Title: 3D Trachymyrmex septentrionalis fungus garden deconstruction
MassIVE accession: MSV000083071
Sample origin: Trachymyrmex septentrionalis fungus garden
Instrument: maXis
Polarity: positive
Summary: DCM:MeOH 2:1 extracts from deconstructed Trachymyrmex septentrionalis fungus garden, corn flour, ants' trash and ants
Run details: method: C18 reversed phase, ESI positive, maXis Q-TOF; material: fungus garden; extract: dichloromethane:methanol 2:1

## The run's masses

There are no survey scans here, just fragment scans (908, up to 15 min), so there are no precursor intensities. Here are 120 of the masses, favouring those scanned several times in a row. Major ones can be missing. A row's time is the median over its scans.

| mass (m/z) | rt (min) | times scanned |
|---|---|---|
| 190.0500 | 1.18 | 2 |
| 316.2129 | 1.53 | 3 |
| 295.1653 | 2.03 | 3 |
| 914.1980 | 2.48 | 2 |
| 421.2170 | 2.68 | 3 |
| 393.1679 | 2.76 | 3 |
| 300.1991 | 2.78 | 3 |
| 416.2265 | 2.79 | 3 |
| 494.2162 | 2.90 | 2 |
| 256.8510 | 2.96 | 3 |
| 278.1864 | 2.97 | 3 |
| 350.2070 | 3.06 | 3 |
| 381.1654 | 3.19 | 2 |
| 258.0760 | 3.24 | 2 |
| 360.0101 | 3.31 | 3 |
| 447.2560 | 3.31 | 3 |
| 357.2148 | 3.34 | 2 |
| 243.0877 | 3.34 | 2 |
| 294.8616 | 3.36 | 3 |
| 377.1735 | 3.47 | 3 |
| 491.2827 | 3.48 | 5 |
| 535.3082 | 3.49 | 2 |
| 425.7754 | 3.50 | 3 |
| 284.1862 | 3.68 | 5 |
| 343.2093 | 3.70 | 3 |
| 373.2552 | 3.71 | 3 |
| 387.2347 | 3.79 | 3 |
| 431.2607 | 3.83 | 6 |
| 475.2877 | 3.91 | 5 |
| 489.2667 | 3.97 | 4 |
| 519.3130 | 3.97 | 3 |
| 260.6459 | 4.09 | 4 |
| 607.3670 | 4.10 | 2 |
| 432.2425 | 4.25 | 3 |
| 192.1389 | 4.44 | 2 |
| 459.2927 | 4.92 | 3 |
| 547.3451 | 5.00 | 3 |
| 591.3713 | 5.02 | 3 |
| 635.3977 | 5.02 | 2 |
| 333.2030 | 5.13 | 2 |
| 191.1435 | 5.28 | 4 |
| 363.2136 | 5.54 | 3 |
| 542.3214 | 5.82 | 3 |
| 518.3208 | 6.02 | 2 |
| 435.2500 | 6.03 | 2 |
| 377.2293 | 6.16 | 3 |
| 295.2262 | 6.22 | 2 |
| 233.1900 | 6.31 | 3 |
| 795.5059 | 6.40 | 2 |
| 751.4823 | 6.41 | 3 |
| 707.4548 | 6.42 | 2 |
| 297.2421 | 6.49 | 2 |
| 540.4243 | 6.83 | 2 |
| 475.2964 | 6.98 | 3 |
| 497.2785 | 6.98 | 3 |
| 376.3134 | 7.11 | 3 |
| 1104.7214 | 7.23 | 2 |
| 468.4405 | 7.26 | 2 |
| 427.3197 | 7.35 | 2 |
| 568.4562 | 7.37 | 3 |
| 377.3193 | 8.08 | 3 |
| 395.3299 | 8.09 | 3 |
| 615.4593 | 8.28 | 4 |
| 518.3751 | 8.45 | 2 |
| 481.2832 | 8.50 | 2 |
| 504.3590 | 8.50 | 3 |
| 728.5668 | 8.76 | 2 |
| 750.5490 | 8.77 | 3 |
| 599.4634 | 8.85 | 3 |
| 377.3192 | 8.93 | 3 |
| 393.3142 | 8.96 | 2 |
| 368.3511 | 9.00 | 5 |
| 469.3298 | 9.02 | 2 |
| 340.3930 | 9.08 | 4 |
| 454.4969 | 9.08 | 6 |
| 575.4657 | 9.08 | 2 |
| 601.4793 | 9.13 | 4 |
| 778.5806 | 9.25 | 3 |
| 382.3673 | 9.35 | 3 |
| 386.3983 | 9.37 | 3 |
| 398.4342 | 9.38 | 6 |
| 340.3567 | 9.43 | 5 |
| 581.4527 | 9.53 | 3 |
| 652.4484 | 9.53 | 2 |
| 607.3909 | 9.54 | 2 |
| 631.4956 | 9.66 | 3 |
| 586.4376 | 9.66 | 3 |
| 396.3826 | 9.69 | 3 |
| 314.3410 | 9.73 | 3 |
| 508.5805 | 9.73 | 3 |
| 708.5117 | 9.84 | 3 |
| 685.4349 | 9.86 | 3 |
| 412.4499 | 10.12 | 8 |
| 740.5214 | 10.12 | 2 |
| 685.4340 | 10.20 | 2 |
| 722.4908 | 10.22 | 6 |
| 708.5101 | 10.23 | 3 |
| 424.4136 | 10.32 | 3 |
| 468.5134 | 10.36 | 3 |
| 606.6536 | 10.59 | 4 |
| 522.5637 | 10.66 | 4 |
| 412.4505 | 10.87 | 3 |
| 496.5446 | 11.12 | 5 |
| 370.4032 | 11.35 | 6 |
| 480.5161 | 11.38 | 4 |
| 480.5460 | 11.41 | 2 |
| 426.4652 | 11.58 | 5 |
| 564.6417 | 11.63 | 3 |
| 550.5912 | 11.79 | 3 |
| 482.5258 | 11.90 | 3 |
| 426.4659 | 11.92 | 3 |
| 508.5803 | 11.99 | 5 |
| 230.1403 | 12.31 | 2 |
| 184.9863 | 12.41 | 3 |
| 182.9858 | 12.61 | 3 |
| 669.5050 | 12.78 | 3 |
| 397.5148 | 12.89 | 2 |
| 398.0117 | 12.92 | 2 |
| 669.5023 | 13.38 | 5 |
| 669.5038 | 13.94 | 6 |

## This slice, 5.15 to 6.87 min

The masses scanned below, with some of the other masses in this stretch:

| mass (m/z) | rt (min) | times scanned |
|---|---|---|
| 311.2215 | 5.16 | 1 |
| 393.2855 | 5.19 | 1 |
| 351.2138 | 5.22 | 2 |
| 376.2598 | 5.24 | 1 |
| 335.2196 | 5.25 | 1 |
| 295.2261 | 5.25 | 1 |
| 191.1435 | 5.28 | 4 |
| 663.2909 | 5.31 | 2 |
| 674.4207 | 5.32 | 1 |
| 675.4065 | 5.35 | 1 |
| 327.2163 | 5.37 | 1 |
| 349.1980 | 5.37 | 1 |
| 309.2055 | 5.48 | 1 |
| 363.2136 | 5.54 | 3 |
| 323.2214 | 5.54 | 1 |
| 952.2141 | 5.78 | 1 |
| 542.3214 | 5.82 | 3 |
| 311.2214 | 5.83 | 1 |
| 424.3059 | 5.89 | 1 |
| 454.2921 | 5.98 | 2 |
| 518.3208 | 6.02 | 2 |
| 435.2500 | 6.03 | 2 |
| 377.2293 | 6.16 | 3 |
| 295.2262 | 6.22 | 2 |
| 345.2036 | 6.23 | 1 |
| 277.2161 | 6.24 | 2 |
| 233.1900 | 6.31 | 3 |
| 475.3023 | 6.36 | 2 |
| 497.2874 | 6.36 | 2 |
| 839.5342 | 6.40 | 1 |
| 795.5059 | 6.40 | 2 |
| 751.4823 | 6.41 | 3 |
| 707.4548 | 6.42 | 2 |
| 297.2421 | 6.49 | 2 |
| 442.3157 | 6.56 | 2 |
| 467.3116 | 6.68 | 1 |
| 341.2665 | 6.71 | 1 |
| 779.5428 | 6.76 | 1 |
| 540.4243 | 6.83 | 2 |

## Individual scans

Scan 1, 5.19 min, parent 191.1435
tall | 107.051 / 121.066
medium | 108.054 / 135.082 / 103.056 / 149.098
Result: Ion formula probably C13H19O+. This spectrum alone may not be enough to confirm it. Much of the strong signal is not assigned to this ion.

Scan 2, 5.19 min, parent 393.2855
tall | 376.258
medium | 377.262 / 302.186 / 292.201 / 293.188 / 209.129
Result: [M+NH4]+ of C21H33N3O3; best candidate, uncertain: CC(C)(C)C(=O)Nc1cc(NC(=O)C(C)(C)C)cc(NC(=O)C(C)(C)C)c1. Likely class: Benzene and substituted derivatives.
Peak formulas, by exact mass:
- 376.258: C21H34N3O3+ (NH3 lost)
- 293.188: C16H25N2O3+
- 292.201: C16H26N3O2+
- 209.129: C11H17N2O2+
Structure candidates for C21H33N3O3 [M+NH4]+, most likely first:
- CC(C)(C)C(=O)Nc1cc(NC(=O)C(C)(C)C)cc(NC(=O)C(C)(C)C)c1, p=0.67
- N-[3,5-bis(2-methylbutanoylamino)phenyl]-2-methylbutanamide, CCC(C)C(=O)Nc1cc(NC(=O)C(C)CC)cc(NC(=O)C(C)CC)c1, p=0.05
- other, p=0.28

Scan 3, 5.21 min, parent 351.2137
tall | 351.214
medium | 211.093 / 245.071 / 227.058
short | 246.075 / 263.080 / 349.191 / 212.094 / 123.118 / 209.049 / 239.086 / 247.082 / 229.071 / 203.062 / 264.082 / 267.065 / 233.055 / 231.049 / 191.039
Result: Tentatively the lipid FA 18:2;O3 (C18H32O5, [M+Na]+).

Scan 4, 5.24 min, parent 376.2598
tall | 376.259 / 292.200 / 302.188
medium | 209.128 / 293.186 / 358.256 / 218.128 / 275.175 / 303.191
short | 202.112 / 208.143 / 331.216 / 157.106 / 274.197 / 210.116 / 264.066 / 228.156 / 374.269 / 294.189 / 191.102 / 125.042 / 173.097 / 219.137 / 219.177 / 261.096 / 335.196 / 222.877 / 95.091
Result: Elutes with scan 2, and together they fit one molecule, C21H33N3O3, as [M+NH4]+ there and [M+H]+ here. So this ion is probably C21H34N3O3+.

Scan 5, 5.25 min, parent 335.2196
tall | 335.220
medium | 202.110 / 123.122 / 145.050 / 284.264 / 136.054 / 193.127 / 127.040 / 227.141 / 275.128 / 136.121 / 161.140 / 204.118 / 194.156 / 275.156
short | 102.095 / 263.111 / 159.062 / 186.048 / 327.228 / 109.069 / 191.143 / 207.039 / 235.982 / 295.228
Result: Ion formula probably C18H32NaO4+. This scan alone may not settle the call.

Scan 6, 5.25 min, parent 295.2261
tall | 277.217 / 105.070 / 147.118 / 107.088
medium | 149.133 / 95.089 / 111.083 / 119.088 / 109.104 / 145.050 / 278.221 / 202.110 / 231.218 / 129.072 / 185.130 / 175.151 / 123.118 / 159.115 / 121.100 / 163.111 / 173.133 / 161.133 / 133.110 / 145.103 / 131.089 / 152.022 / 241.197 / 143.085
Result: The ion is C18H31O3+. Much of the strong signal is not assigned to this ion.

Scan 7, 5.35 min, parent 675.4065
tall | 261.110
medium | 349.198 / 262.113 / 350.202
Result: Ion formula probably C36H60NaO10+.
Peak formulas, by exact mass:
- 261.110: C13H18NaO4+

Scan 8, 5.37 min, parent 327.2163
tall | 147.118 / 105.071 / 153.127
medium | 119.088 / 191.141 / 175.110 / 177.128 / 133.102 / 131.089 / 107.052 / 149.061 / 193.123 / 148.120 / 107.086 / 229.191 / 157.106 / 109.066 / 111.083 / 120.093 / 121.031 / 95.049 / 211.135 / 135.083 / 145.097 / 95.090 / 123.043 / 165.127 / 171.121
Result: C18H31O5+; most likely C18H30O5 as [M+H]+. No structure assigned.
Peak formulas, by exact mass:
- 211.135: C12H19O3+
- 193.123: C12H17O2+
- 177.128: C12H17O+
- 165.127: C11H17O+
- 153.127: C10H17O+
- 149.061: C9H9O2+
- 147.118: C11H15+
- 133.102: C10H13+
- 109.066: C7H9O+
- 107.086: C8H11+
- 105.071: C8H9+
- 95.049: C6H7O+

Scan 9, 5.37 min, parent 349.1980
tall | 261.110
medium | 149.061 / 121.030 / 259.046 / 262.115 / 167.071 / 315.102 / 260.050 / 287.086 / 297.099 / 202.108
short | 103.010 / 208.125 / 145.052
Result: Comes out with scan 8, and the two masses fit one molecule, C18H30O5, as [M+H]+ there and [M+Na]+ here. That would make the ion C18H30NaO5+.
Peak formulas, by exact mass:
- 261.110: C13H18NaO4+ (C5H12O lost)
- 167.071: C9H11O3+
- 149.061: C9H9O2+

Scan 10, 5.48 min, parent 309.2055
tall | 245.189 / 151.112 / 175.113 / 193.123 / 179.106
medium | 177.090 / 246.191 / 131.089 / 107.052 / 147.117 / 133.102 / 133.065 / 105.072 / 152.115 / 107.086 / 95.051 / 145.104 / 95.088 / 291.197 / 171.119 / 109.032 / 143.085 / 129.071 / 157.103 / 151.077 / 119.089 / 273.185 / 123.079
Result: The ion is C18H29O4+.

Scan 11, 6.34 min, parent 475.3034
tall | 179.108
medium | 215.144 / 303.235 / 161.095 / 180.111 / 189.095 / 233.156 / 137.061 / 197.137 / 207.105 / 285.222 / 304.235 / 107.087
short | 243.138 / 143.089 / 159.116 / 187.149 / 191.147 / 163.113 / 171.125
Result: Ion formula probably C28H43O6+.
Peak formulas, by exact mass:
- 303.235: C20H31O2+
- 285.222: C20H29O+
- 243.138: C16H19O2+
- 233.156: C15H21O2+
- 215.144: C15H19O+
- 187.149: C14H19+
- 179.108: C11H15O2+
- 163.113: C11H15O+
- 137.061: C8H9O2+
- 107.087: C8H11+

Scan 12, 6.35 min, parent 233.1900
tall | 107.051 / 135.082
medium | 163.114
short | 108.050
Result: Ion formula probably C16H25O+. This spectrum alone may not be enough to confirm it. Much of the strong signal is not assigned to this ion.

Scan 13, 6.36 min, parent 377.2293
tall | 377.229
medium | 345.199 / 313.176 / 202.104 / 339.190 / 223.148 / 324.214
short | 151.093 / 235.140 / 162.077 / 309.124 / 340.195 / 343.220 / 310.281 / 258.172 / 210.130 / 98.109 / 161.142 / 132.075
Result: Ion formula probably C20H34NaO5+. This scan alone may not settle the call.

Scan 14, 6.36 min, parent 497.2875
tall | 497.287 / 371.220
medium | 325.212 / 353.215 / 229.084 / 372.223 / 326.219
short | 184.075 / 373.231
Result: C28H42NaO6+; most likely C28H42O6 as [M+Na]+. No structure assigned. Likely class: Prenol lipids.
Peak formulas, by exact mass:
- 497.287: C28H42NaO6+ precursor
- 371.220: C21H32NaO4+
- 353.215: C23H29O3+
- 229.084: C12H14NaO3+

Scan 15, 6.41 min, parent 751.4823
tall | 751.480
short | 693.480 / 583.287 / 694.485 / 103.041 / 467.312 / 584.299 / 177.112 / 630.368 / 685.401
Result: Ion formula probably C36H72NaO14+. This scan alone may not settle the call.

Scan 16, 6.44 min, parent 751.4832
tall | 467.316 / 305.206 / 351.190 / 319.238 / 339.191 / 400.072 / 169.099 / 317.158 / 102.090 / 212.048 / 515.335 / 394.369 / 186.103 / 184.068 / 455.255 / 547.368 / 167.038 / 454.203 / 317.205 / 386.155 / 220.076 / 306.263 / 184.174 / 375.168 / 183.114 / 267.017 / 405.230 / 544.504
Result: Ion formula probably C36H72NaO14+. This scan alone may not settle the call.

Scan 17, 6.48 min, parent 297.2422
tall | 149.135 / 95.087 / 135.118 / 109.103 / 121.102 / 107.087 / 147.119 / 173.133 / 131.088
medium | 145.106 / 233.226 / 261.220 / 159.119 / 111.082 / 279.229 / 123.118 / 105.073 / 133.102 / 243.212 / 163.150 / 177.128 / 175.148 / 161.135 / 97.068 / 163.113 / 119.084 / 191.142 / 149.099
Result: The ion is C18H33O3+. This scan alone may not settle the call. Much of the strong signal is not assigned to this ion.

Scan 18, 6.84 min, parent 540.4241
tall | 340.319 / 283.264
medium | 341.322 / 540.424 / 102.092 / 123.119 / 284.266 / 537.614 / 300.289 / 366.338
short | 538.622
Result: Ion formula probably C31H58NO6+. This scan alone may not settle the call.

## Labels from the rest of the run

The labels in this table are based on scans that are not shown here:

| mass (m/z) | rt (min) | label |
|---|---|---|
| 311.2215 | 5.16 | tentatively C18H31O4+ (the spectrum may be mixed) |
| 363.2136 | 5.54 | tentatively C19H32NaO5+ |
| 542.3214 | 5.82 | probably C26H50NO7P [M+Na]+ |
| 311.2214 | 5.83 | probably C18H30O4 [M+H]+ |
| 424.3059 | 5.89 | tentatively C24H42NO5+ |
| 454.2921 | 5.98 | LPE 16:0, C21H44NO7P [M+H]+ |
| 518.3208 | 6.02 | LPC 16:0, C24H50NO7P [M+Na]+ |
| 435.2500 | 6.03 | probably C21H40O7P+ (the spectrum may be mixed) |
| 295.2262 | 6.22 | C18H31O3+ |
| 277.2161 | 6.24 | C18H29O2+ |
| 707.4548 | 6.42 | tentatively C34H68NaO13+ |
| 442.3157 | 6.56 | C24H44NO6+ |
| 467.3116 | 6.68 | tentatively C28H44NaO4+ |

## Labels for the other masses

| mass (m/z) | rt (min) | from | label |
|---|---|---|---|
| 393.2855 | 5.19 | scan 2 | tentatively CC(C)(C)C(=O)Nc1cc(NC(=O)C(C)(C)C)cc(NC(=O)C(C)(C)C)c1, C21H33N3O3 [M+NH4]+, usually a lab contaminant |
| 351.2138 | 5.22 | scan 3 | tentatively FA 18:2;O3, C18H32O5 [M+Na]+ |
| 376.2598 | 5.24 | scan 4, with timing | probably [M+H]+ of the molecule that gives 393.2855 (C21H33N3O3), usually a lab contaminant |
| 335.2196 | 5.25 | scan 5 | tentatively C18H32NaO4+ |
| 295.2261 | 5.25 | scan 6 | probably C18H31O3+ (the spectrum may be mixed) |
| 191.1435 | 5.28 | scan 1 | tentatively C13H19O+ (the spectrum may be mixed) |
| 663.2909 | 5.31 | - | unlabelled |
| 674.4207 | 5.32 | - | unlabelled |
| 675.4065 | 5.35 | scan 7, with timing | probably [2M+Na]+ of the molecule that gives 327.2163 (C18H30O5) |
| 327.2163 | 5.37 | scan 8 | probably C18H30O5 [M+H]+ |
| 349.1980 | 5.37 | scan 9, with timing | probably [M+Na]+ of the molecule that gives 327.2163 (C18H30O5) |
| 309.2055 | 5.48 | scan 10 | probably C18H29O4+ |
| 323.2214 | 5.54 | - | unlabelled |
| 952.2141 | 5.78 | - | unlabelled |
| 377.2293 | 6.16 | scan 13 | tentatively C20H34NaO5+ |
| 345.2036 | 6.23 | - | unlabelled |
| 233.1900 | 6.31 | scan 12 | tentatively C16H25O+ (the spectrum may be mixed) |
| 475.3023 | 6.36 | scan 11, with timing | probably [M+H]+ of the molecule that gives 497.2874 (C28H42O6) |
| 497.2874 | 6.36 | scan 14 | probably C28H42O6 [M+Na]+ |
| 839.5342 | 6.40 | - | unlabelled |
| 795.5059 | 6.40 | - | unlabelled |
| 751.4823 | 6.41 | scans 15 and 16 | tentatively C36H72NaO14+ |
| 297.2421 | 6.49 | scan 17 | probably C18H33O3+ (the spectrum may be mixed) |
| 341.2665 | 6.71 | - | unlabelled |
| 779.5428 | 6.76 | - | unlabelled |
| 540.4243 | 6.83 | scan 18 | tentatively C31H58NO6+ |

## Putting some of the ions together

- At 5.19 min, 2 masses probably come from one molecule, tentatively CC(C)(C)C(=O)Nc1cc(NC(=O)C(C)(C)C)cc(NC(=O)C(C)(C)C)c1 (C21H33N3O3), usually a lab contaminant: 393.2855 [M+NH4]+ and 376.2598 [M+H]+.
- At 5.37 min, 3 masses probably come from one molecule, C18H30O5: 327.2163 [M+H]+, 349.1980 [M+Na]+ and 675.4065 [2M+Na]+.
- At 6.36 min, 2 masses probably come from one molecule, C28H42O6: 497.2874 [M+Na]+ and 475.3023 [M+H]+.